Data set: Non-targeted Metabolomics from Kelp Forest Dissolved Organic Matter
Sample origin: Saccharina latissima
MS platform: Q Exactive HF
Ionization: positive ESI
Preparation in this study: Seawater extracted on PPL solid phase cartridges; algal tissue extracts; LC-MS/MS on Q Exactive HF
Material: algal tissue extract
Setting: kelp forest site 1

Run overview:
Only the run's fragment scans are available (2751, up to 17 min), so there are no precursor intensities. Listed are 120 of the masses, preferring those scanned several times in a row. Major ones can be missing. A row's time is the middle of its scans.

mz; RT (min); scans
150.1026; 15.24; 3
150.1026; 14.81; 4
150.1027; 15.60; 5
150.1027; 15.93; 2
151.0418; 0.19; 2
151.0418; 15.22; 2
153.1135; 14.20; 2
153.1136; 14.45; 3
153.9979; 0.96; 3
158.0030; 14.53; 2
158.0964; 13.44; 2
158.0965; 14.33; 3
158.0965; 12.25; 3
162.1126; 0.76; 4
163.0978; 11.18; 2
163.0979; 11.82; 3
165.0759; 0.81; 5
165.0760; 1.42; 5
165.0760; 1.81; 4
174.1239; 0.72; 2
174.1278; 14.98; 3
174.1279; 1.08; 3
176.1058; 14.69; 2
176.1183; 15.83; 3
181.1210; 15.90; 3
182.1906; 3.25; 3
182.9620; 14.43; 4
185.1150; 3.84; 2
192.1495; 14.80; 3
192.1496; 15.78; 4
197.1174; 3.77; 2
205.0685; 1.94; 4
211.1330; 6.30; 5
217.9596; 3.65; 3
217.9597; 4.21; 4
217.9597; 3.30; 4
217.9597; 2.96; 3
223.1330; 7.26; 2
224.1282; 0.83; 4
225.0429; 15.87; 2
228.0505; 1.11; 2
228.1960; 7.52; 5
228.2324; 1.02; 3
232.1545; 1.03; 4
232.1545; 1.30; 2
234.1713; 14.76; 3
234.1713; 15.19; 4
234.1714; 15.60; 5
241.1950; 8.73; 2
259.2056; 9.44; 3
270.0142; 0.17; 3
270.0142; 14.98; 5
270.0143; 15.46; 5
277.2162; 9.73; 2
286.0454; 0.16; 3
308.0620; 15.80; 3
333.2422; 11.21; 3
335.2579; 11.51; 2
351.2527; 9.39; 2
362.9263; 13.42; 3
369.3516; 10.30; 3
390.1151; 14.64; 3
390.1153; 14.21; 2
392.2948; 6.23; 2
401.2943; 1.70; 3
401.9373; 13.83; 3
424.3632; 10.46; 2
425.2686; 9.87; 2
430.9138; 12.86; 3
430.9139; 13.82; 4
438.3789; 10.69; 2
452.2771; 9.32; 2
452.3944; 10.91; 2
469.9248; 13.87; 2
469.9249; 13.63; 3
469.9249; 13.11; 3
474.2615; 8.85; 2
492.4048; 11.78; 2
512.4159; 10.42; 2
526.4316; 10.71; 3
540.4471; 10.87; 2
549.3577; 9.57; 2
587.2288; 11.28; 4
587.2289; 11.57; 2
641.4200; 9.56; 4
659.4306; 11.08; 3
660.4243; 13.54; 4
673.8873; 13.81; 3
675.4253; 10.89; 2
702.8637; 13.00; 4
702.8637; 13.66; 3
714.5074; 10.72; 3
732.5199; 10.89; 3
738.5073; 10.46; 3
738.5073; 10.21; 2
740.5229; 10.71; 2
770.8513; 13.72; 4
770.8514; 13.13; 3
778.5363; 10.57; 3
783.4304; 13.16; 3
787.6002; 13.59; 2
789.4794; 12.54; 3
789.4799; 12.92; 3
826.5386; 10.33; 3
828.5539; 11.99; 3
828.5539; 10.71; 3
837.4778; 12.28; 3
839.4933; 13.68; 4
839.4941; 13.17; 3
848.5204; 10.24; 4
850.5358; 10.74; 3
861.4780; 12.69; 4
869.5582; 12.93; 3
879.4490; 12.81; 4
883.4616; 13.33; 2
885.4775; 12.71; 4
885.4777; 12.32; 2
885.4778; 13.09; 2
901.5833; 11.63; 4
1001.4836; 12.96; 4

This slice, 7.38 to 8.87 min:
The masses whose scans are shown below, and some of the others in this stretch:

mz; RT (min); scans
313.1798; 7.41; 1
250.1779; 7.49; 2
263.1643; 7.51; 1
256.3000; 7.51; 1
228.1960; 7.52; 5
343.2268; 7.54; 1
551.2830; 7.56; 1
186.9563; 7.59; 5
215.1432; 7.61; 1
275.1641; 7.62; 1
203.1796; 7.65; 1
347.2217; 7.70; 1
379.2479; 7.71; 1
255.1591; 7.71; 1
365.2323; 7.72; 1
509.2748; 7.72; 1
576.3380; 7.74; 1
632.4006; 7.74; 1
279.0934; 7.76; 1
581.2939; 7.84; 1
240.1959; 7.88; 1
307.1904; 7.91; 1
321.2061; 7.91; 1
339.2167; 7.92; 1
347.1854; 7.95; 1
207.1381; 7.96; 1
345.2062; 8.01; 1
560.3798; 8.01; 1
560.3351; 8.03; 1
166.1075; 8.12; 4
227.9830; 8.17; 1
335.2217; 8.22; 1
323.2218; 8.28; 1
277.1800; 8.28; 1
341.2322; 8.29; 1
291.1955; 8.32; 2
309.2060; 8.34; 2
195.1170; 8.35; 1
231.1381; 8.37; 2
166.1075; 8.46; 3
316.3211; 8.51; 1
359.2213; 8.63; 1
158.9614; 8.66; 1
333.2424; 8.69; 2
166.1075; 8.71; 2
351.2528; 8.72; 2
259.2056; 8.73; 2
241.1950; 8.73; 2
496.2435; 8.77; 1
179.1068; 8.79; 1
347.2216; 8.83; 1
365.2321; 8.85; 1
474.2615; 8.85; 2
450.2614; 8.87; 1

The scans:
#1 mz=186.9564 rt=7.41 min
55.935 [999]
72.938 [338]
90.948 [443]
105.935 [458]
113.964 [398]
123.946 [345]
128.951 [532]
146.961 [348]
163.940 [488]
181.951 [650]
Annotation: Likely inorganic or metal-containing ion. Confidence 0.80.

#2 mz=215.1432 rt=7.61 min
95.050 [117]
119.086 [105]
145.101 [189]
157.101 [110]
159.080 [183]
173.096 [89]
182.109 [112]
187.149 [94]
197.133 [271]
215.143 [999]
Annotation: The ion is C15H19O+. Confidence 1.00.
Peaks: 215.143: precursor | 197.133: C15H17+ (loss of H2O) | 187.149: C14H19+ (loss of CO) | 182.109: C14H14+• | 173.096: C12H13O+ (loss of C3H6) | 159.080: C11H11O+ (loss of C4H8) | 157.101: C12H13+ (loss of C3H6O) | 145.101: C11H13+ (loss of C4H6O) | 119.086: C9H11+ (loss of C6H8O) | 95.050: C6H7O+

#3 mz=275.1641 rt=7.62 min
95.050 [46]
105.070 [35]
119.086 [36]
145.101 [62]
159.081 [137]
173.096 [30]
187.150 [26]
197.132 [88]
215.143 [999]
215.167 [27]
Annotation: The ion is C17H23O3+. Confidence 1.00.
Peaks: 215.143: C15H19O+ (loss of C2H4O2) | 197.132: C15H17+ (loss of C2H6O3) | 159.081: C11H11O+ | 145.101: C11H13+ | 95.050: C6H7O+

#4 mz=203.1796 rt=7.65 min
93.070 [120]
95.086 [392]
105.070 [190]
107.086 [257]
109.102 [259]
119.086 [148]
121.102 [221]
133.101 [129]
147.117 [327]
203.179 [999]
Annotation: The ion is C15H23+. Confidence 1.00.
Peaks: 203.179: precursor | 147.117: C11H15+ (loss of C4H8) | 133.101: C10H13+ (loss of C5H10) | 121.102: C9H13+ (loss of C6H10) | 119.086: C9H11+ (loss of C6H12) | 109.102: C8H13+ (loss of C7H10) | 107.086: C8H11+ (loss of C7H12) | 105.070: C8H9+ (loss of C7H14) | 95.086: C7H11+ | 93.070: C7H9+

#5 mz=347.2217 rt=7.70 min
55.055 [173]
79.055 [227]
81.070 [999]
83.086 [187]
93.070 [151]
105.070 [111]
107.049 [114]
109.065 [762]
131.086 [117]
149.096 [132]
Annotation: The ion is C21H31O4+. Confidence 1.00.
Peaks: 149.096: C10H13O+ | 131.086: C10H11+ | 109.065: C7H9O+ | 107.049: C7H7O+ | 105.070: C8H9+ | 93.070: C7H9+ | 83.086: C6H11+ | 81.070: C6H9+ | 79.055: C6H7+ | 55.055: C4H7+

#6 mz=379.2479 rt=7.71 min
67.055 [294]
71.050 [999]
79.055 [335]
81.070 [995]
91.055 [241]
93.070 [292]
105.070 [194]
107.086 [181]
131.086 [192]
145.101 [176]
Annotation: The ion is C22H35O5+. Confidence 0.99.
Peaks: 145.101: C11H13+ | 131.086: C10H11+ | 107.086: C8H11+ | 105.070: C8H9+ | 93.070: C7H9+ | 91.055: C7H7+ | 81.070: C6H9+ | 79.055: C6H7+ | 71.050: C4H7O+ | 67.055: C5H7+

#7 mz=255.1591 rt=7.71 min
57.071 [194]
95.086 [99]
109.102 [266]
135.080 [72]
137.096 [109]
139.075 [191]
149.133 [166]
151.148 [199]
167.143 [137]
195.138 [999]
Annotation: Ion C14H23O4+, likely [M+H]+ of C14H22O4; structure open. Confidence 0.91.
Peaks: 195.138: C12H19O2+ (loss of C2H4O2) | 167.143: C11H19O+ (loss of C3H4O3) | 151.148: C11H19+ | 149.133: C11H17+ | 139.075: C8H11O2+ | 137.096: C9H13O+ | 135.080: C9H11O+ | 109.102: C8H13+ | 95.086: C7H11+ | 57.071: C4H9+

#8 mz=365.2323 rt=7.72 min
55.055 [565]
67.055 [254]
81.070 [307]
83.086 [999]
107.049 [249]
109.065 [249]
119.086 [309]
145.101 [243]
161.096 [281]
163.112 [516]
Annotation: The ion is C21H33O5+. Confidence 1.00.
Peaks: 163.112: C11H15O+ | 161.096: C11H13O+ | 145.101: C11H13+ | 119.086: C9H11+ | 109.065: C7H9O+ | 107.049: C7H7O+ | 83.086: C6H11+ | 81.070: C6H9+ | 67.055: C5H7+ | 55.055: C4H7+

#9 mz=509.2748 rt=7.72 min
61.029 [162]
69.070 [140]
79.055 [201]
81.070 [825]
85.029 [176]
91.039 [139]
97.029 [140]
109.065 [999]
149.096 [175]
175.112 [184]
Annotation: Tentative composition C27H41O9+. Confidence 0.80.
Peaks: 175.112: C12H15O+ | 149.096: C10H13O+ | 109.065: C7H9O+ | 97.029: C5H5O2+ | 91.039: C3H7O3+ | 85.029: C4H5O2+ | 81.070: C6H9+ | 79.055: C6H7+ | 69.070: C5H9+ | 61.029: C2H5O2+

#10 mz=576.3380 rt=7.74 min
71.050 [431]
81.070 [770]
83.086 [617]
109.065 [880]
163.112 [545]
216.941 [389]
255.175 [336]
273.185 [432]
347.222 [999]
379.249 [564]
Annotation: Tentative composition C28H50NO11+. Confidence 0.53.
Peaks: 379.249: C22H35O5+ | 273.185: C18H25O2+ | 255.175: C18H23O+ | 163.112: C11H15O+ | 109.065: C7H9O+ | 83.086: C6H11+ | 81.070: C6H9+ | 71.050: C4H7O+

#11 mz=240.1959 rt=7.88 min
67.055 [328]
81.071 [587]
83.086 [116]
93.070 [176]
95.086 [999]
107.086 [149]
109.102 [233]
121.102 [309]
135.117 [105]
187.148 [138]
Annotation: The ion is C14H26NO2+. Confidence 0.99.
Peaks: 187.148: C14H19+ (loss of 2 H2O + NH3) | 135.117: C10H15+ | 121.102: C9H13+ | 109.102: C8H13+ | 107.086: C8H11+ | 95.086: C7H11+ | 93.070: C7H9+ | 83.086: C6H11+ | 81.071: C6H9+ | 67.055: C5H7+

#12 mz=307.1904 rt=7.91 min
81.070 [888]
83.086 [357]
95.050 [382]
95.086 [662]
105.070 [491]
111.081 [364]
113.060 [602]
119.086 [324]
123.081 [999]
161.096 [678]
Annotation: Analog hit: FA 18:3;O2 | [M+H-H2O]+ | delta +13.9793 | +O -H2. Ion formula C18H27O4+. Treat the relationship as a lead only.
Peaks: 161.096: C11H13O+ | 123.081: C8H11O+ | 119.086: C9H11+ | 111.081: C7H11O+ | 105.070: C8H9+ | 95.086: C7H11+ | 95.050: C6H7O+ | 83.086: C6H11+ | 81.070: C6H9+

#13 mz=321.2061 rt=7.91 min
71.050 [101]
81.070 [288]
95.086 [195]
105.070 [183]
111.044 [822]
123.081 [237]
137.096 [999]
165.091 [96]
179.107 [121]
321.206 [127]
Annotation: Ion C19H29O4+, likely [M+H]+ of C19H28O4; structure open. Confidence 0.70.
Peaks: 321.206: precursor | 179.107: C11H15O2+ | 165.091: C10H13O2+ | 137.096: C9H13O+ | 123.081: C8H11O+ | 111.044: C6H7O2+ | 105.070: C8H9+ | 95.086: C7H11+ | 81.070: C6H9+ | 71.050: C4H7O+

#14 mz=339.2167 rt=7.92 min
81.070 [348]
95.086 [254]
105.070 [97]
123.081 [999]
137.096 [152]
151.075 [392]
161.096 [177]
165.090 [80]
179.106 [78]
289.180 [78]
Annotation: Ion C19H31O5+, likely [M+H]+ of C19H30O5; structure open. Confidence 0.72.
Peaks: 289.180: C18H25O3+ | 161.096: C11H13O+ | 151.075: C9H11O2+ | 137.096: C9H13O+ | 123.081: C8H11O+ | 105.070: C8H9+ | 95.086: C7H11+ | 81.070: C6H9+

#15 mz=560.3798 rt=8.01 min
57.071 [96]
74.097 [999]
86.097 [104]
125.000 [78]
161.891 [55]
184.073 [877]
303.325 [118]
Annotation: Low-mass fragments fit 86.097 C5H12N+, 74.097 C4H12N+, 57.071 C4H9+. No formula scored well. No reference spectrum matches.

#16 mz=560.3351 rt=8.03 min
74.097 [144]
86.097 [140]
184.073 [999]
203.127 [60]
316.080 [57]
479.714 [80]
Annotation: Tentatively the lipid LPC 20:4;O (C28H50NO8P, [M+H]+). Confidence 0.61.
Peaks: 184.073: C5H15NO4P+ | 86.097: C5H12N+ | 74.097: C4H12N+

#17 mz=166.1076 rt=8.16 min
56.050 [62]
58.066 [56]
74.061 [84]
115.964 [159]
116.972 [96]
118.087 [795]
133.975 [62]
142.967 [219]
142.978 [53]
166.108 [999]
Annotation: The ion is C6H16NO4+. Confidence 0.93.
Chance of each structure for C6H15NO4 [M+H]+: 2-hydroxy-N,N-bis(2-hydroxyethyl)ethanamine oxide, [O-][N+](CCO)(CCO)CCO (0.48) | something else (0.52)
Peaks: 166.108: precursor | 118.087: C5H12NO2+ (loss of CH4O2) | 74.061: C3H8NO+ (loss of C3H8O3) | 58.066: C3H8N+ | 56.050: C3H6N+

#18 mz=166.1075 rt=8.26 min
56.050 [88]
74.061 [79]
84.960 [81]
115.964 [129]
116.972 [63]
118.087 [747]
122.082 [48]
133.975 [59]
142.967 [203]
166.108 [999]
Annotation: The ion is C6H16NO4+. Confidence 0.93.
Chance of each structure for C6H15NO4 [M+H]+: 2-hydroxy-N,N-bis(2-hydroxyethyl)ethanamine oxide, [O-][N+](CCO)(CCO)CCO (0.48) | something else (0.52)
Peaks: 166.108: precursor | 122.082: C4H12NO3+ (loss of C2H4O) | 118.087: C5H12NO2+ (loss of CH4O2) | 74.061: C3H8NO+ (loss of C3H8O3) | 56.050: C3H6N+

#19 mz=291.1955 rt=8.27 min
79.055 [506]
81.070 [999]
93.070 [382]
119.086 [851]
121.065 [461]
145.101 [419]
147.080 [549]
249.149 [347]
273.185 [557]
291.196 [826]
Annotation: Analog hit: FA 18:4;O | [M+H]+ | delta -2.0157 | -H2. That gives C18H26O3 ([M+H]+). Reads as two fewer hydrogens (one more ring or double bond). The scaffold is a hypothesis.
Peaks: 291.196: precursor | 273.185: C18H25O2+ (loss of H2O) | 147.080: C10H11O+ | 145.101: C11H13+ | 121.065: C8H9O+ | 119.086: C9H11+ | 93.070: C7H9+ | 81.070: C6H9+ | 79.055: C6H7+

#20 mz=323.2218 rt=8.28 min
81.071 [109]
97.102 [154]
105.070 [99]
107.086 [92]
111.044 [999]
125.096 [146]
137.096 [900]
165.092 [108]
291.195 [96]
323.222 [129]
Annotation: The ion is C19H31O4+. Confidence 0.98.
Peaks: 323.222: precursor | 165.092: C10H13O2+ | 137.096: C9H13O+ | 125.096: C8H13O+ | 111.044: C6H7O2+ | 107.086: C8H11+ | 105.070: C8H9+ | 97.102: C7H13+ | 81.071: C6H9+

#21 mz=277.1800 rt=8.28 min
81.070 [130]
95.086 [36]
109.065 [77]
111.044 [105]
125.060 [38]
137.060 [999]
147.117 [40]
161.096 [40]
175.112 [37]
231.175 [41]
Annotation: The ion is C17H25O3+. Confidence 1.00.
Peaks: 231.175: C16H23O+ (loss of CH2O2) | 161.096: C11H13O+ | 147.117: C11H15+ | 137.060: C8H9O2+ | 111.044: C6H7O2+ | 109.065: C7H9O+ | 81.070: C6H9+

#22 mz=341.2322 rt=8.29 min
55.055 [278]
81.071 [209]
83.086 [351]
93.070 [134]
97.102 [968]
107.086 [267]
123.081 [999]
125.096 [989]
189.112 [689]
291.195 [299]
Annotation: Tentatively the lipid FA 18:3;O3 methyl ester (C19H32O5, [M+H]+). Confidence 0.55.
Peaks: 189.112: C9H17O4+ | 125.096: C8H13O+ | 123.081: C8H11O+ | 107.086: C8H11+ | 97.102: C7H13+ | 93.070: C7H9+ | 83.086: C6H11+ | 81.071: C6H9+ | 55.055: C4H7+

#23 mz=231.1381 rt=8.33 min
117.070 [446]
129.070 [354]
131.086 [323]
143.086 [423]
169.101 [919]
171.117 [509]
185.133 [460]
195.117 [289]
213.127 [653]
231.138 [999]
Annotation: The ion is C15H19O2+. Confidence 1.00.
Peaks: 231.138: precursor | 213.127: C15H17O+ (loss of H2O) | 195.117: C15H15+ (loss of 2 H2O) | 185.133: C14H17+ (loss of CH2O2) | 171.117: C13H15+ (loss of C2H4O2) | 169.101: C13H13+ (loss of C2H6O2) | 143.086: C11H11+ (loss of C4H8O2) | 131.086: C10H11+ | 129.070: C10H9+ | 117.070: C9H9+

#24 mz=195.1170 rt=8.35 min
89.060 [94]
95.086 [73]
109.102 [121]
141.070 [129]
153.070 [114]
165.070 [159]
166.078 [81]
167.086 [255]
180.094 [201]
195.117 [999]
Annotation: Tentative composition C15H15+. Confidence 0.83.
Peaks: 195.117: precursor | 180.094: C14H12+• | 167.086: C13H11+ (loss of C2H4) | 166.078: C13H10+• | 165.070: C13H9+ (loss of C2H6) | 153.070: C12H9+ (loss of C3H6) | 141.070: C11H9+ (loss of C4H6) | 95.086: C7H11+

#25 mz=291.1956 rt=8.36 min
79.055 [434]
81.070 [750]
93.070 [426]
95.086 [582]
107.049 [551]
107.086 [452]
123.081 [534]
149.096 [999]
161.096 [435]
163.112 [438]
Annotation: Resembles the [M+H-H2O]+ spectrum of FA 18:3;O2 (m/z 293.2111); the precursor differs by -H2. That gives C18H27O3+. The link is tentative.
Peaks: 163.112: C11H15O+ | 161.096: C11H13O+ | 149.096: C10H13O+ | 123.081: C8H11O+ | 107.086: C8H11+ | 107.049: C7H7O+ | 95.086: C7H11+ | 93.070: C7H9+ | 81.070: C6H9+ | 79.055: C6H7+

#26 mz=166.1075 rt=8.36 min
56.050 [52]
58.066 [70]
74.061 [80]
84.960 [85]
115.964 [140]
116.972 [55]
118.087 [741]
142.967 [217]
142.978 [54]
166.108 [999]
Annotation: The ion is C6H16NO4+. Confidence 0.93.
Chance of each structure for C6H15NO4 [M+H]+: 2-hydroxy-N,N-bis(2-hydroxyethyl)ethanamine oxide, [O-][N+](CCO)(CCO)CCO (0.48) | something else (0.52)
Peaks: 166.108: precursor | 118.087: C5H12NO2+ (loss of CH4O2) | 74.061: C3H8NO+ (loss of C3H8O3) | 58.066: C3H8N+ | 56.050: C3H6N+

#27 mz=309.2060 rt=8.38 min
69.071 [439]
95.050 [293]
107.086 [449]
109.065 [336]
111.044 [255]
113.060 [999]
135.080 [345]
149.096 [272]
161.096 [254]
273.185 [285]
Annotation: The ion is C18H29O4+. Confidence 0.97.
Chance of each structure for C18H28O4 [M+H]+: 9-L1-PhytoP (LMFA02030005), CCC1=C(C=CC(O)CCCCCCCC(=O)O)CCC1=O (0.11) | something else (0.89)
Peaks: 273.185: C18H25O2+ (loss of 2 H2O) | 161.096: C11H13O+ | 149.096: C10H13O+ | 135.080: C9H11O+ | 113.060: C6H9O2+ | 111.044: C6H7O2+ | 109.065: C7H9O+ | 107.086: C8H11+ | 95.050: C6H7O+ | 69.071: C5H9+

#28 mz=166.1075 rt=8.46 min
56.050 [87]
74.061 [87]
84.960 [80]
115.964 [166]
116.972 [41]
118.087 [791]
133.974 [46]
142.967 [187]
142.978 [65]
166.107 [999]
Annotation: The ion is C6H16NO4+. Confidence 0.93.
Chance of each structure for C6H15NO4 [M+H]+: 2-hydroxy-N,N-bis(2-hydroxyethyl)ethanamine oxide, [O-][N+](CCO)(CCO)CCO (0.48) | something else (0.52)
Peaks: 166.107: precursor | 118.087: C5H12NO2+ (loss of CH4O2) | 74.061: C3H8NO+ (loss of C3H8O3) | 56.050: C3H6N+

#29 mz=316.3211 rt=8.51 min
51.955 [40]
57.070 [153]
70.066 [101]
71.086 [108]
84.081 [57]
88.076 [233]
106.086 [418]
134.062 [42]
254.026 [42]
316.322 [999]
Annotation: The ion is C19H42NO2+. Confidence 1.00.
Peaks: 316.322: precursor | 71.086: C5H11+ | 57.070: C4H9+

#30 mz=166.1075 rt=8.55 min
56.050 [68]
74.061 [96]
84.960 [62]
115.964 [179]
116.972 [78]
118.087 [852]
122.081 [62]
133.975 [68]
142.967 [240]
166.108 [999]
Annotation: The ion is C6H16NO4+. Confidence 0.93.
Chance of each structure for C6H15NO4 [M+H]+: 2-hydroxy-N,N-bis(2-hydroxyethyl)ethanamine oxide, [O-][N+](CCO)(CCO)CCO (0.48) | something else (0.52)
Peaks: 166.108: precursor | 122.081: C4H12NO3+ (loss of C2H4O) | 118.087: C5H12NO2+ (loss of CH4O2) | 74.061: C3H8NO+ (loss of C3H8O3) | 56.050: C3H6N+

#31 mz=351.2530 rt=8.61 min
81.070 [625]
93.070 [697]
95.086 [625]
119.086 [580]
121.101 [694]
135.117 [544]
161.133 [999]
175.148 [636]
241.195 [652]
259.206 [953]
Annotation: The ion is C21H35O4+. Confidence 1.00.
Peaks: 259.206: C18H27O+ (loss of C3H8O3) | 175.148: C13H19+ | 161.133: C12H17+ | 135.117: C10H15+ | 121.101: C9H13+ | 119.086: C9H11+ | 95.086: C7H11+ | 93.070: C7H9+ | 81.070: C6H9+

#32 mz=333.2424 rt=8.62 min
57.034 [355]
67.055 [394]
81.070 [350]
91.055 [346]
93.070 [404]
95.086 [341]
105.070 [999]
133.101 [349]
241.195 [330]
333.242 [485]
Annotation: The ion is C21H33O3+. Confidence 0.99.
Peaks: 333.242: precursor | 133.101: C10H13+ | 105.070: C8H9+ | 95.086: C7H11+ | 93.070: C7H9+ | 91.055: C7H7+ | 81.070: C6H9+ | 67.055: C5H7+ | 57.034: C3H5O+

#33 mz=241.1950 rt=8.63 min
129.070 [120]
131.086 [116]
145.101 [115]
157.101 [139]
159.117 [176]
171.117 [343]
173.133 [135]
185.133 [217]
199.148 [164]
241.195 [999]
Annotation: The ion is C18H25+. Confidence 0.99.
Peaks: 241.195: precursor | 199.148: C15H19+ (loss of C3H6) | 185.133: C14H17+ (loss of C4H8) | 173.133: C13H17+ (loss of C5H8) | 171.117: C13H15+ (loss of C5H10) | 159.117: C12H15+ (loss of C6H10) | 157.101: C12H13+ (loss of C6H12) | 145.101: C11H13+ (loss of C7H12) | 131.086: C10H11+ | 129.070: C10H9+

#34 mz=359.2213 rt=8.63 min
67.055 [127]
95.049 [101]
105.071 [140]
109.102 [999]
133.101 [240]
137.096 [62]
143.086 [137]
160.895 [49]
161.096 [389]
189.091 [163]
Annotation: Ion C22H31O4+, likely [M+H]+ of C22H30O4; structure open. Confidence 0.70.
Peaks: 189.091: C12H13O2+ | 161.096: C11H13O+ | 143.086: C11H11+ | 137.096: C9H13O+ | 133.101: C10H13+ | 109.102: C8H13+ | 105.071: C8H9+ | 95.049: C6H7O+ | 67.055: C5H7+

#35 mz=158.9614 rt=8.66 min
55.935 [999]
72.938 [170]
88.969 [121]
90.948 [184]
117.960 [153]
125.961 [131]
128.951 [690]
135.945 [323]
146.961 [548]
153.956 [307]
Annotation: Likely salt cluster ion. Confidence 0.80.

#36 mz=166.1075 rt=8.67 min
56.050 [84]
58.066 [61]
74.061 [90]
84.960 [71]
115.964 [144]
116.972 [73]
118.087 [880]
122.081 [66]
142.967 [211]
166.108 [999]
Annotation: The ion is C6H16NO4+. Confidence 0.93.
Chance of each structure for C6H15NO4 [M+H]+: 2-hydroxy-N,N-bis(2-hydroxyethyl)ethanamine oxide, [O-][N+](CCO)(CCO)CCO (0.48) | something else (0.52)
Peaks: 166.108: precursor | 122.081: C4H12NO3+ (loss of C2H4O) | 118.087: C5H12NO2+ (loss of CH4O2) | 74.061: C3H8NO+ (loss of C3H8O3) | 58.066: C3H8N+ | 56.050: C3H6N+

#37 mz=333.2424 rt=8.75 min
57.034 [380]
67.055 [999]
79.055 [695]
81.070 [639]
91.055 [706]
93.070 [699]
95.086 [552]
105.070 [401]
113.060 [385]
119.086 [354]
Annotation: The ion is C21H33O3+. Confidence 1.00.
Peaks: 119.086: C9H11+ | 113.060: C6H9O2+ | 105.070: C8H9+ | 95.086: C7H11+ | 93.070: C7H9+ | 91.055: C7H7+ | 81.070: C6H9+ | 79.055: C6H7+ | 67.055: C5H7+ | 57.034: C3H5O+

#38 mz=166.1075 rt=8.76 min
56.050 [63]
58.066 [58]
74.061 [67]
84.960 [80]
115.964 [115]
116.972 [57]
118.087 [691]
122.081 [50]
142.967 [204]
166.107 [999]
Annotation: The ion is C6H16NO4+. Confidence 0.93.
Chance of each structure for C6H15NO4 [M+H]+: 2-hydroxy-N,N-bis(2-hydroxyethyl)ethanamine oxide, [O-][N+](CCO)(CCO)CCO (0.48) | something else (0.52)
Peaks: 166.107: precursor | 122.081: C4H12NO3+ (loss of C2H4O) | 118.087: C5H12NO2+ (loss of CH4O2) | 74.061: C3H8NO+ (loss of C3H8O3) | 58.066: C3H8N+ | 56.050: C3H6N+

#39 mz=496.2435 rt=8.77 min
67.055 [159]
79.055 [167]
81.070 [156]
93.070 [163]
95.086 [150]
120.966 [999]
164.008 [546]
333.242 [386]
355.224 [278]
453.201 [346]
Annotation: The ion is C23H40NNaO7P+. Confidence 0.96.
Peaks: 355.224: C21H32NaO3+ | 333.242: C19H34NaO3+ | 164.008: C2H8NNaO4P+ | 95.086: C7H11+ | 93.070: C7H9+ | 81.070: C6H9+ | 79.055: C6H7+ | 67.055: C5H7+

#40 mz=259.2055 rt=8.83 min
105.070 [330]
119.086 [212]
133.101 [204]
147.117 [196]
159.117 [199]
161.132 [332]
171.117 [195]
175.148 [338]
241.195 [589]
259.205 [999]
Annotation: The ion is C18H27O+. Confidence 1.00. Likely class: Fatty Acyls.
Peaks: 259.205: precursor | 241.195: C18H25+ (loss of H2O) | 175.148: C13H19+ (loss of C5H8O) | 171.117: C13H15+ (loss of C5H12O) | 161.132: C12H17+ (loss of C6H10O) | 159.117: C12H15+ | 147.117: C11H15+ | 133.101: C10H13+ | 119.086: C9H11+ | 105.070: C8H9+

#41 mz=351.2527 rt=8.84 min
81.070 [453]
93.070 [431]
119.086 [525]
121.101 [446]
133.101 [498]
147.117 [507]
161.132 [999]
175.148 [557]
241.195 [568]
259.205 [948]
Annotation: Likely the lipid MG 18:4 (C21H34O4, [M+H]+). Confidence 0.71.
Peaks: 175.148: C13H19+ | 161.132: C12H17+ | 147.117: C11H15+ | 133.101: C10H13+ | 121.101: C9H13+ | 119.086: C9H11+ | 93.070: C7H9+ | 81.070: C6H9+

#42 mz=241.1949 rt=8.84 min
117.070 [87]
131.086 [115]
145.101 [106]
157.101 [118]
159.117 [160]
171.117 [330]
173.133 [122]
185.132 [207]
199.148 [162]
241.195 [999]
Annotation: The ion is C18H25+. Confidence 0.99.
Peaks: 241.195: precursor | 199.148: C15H19+ (loss of C3H6) | 185.132: C14H17+ (loss of C4H8) | 173.133: C13H17+ (loss of C5H8) | 171.117: C13H15+ (loss of C5H10) | 159.117: C12H15+ (loss of C6H10) | 157.101: C12H13+ (loss of C6H12) | 145.101: C11H13+ (loss of C7H12) | 131.086: C10H11+ | 117.070: C9H9+

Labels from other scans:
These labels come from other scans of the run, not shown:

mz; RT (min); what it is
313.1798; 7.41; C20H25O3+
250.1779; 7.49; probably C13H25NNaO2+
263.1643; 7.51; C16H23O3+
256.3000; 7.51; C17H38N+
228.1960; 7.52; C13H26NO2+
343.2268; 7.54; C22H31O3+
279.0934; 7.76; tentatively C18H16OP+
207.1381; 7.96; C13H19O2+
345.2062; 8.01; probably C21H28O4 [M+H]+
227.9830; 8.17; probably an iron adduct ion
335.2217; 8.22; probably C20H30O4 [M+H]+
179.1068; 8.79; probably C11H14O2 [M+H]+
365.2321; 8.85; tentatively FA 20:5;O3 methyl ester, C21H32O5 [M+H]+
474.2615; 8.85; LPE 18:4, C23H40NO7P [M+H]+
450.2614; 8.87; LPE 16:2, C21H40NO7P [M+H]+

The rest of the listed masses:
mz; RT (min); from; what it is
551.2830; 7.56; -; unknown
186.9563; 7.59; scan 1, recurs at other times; probably an inorganic or metal-containing ion (perhaps background, or a peak's tail)
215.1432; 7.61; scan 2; C15H19O+
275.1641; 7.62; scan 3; C17H23O3+
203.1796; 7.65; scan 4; C15H23+
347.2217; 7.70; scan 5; C21H31O4+
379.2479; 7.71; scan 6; C22H35O5+
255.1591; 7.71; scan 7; probably C14H22O4 [M+H]+
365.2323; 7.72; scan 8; C21H33O5+
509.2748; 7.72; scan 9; tentatively C27H41O9+
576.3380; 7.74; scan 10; tentatively C28H50NO11+
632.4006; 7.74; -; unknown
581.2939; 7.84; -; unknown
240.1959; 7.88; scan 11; C14H26NO2+
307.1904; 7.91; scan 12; C18H27O4+
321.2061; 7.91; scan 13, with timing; probably [M+H-H2O]+ of the molecule that gives 339.2167 (C19H30O5)
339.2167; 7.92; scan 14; probably C19H30O5 [M+H]+
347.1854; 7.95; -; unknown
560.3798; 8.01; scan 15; unknown
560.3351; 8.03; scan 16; tentatively LPC 20:4;O, C28H50NO8P [M+H]+
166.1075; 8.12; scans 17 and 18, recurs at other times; C6H16NO4+ (perhaps background, or a peak's tail)
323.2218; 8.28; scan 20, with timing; probably [M+H-H2O]+ of the molecule that gives 341.2322 (tentatively FA 18:3;O3 methyl ester)
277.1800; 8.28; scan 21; C17H25O3+
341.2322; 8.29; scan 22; tentatively FA 18:3;O3 methyl ester, C19H32O5 [M+H]+
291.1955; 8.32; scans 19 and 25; probably C18H26O3 [M+H]+
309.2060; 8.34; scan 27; C18H29O4+
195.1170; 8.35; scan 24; tentatively C15H15+
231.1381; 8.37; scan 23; C15H19O2+
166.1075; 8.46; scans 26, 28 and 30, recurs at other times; C6H16NO4+ (perhaps background, or a peak's tail)
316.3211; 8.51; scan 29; C19H42NO2+
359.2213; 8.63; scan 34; probably C22H30O4 [M+H]+
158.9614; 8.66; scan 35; probably a salt cluster ion
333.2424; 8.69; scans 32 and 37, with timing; probably [M+H-H2O]+ of the molecule that gives 351.2528 (likely MG 18:4)
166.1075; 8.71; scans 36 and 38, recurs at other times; C6H16NO4+ (perhaps background, or a peak's tail)
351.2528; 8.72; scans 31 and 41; likely MG 18:4, C21H34O4 [M+H]+
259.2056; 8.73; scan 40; C18H27O+
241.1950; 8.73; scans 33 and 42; C18H25+
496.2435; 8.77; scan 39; C23H40NNaO7P+
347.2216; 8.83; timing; probably [M+H-H2O]+ of the molecule that gives 365.2321 (tentatively FA 20:5;O3 methyl ester)

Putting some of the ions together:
- At 7.92 min, 2 masses probably come from one molecule, C19H30O5: 339.2167 [M+H]+ and 321.2061 [M+H-H2O]+.
- At 8.29 min, 2 masses probably come from one molecule, tentatively FA 18:3;O3 methyl ester (C19H32O5): 341.2322 [M+H]+ and 323.2218 [M+H-H2O]+.
- At 8.72 min, 2 masses probably come from one molecule, likely MG 18:4 (C21H34O4): 351.2528 [M+H]+ and 333.2424 [M+H-H2O]+.
- At 8.85 min, 2 masses probably come from one molecule, tentatively FA 20:5;O3 methyl ester (C21H32O5): 365.2321 [M+H]+ and 347.2216 [M+H-H2O]+.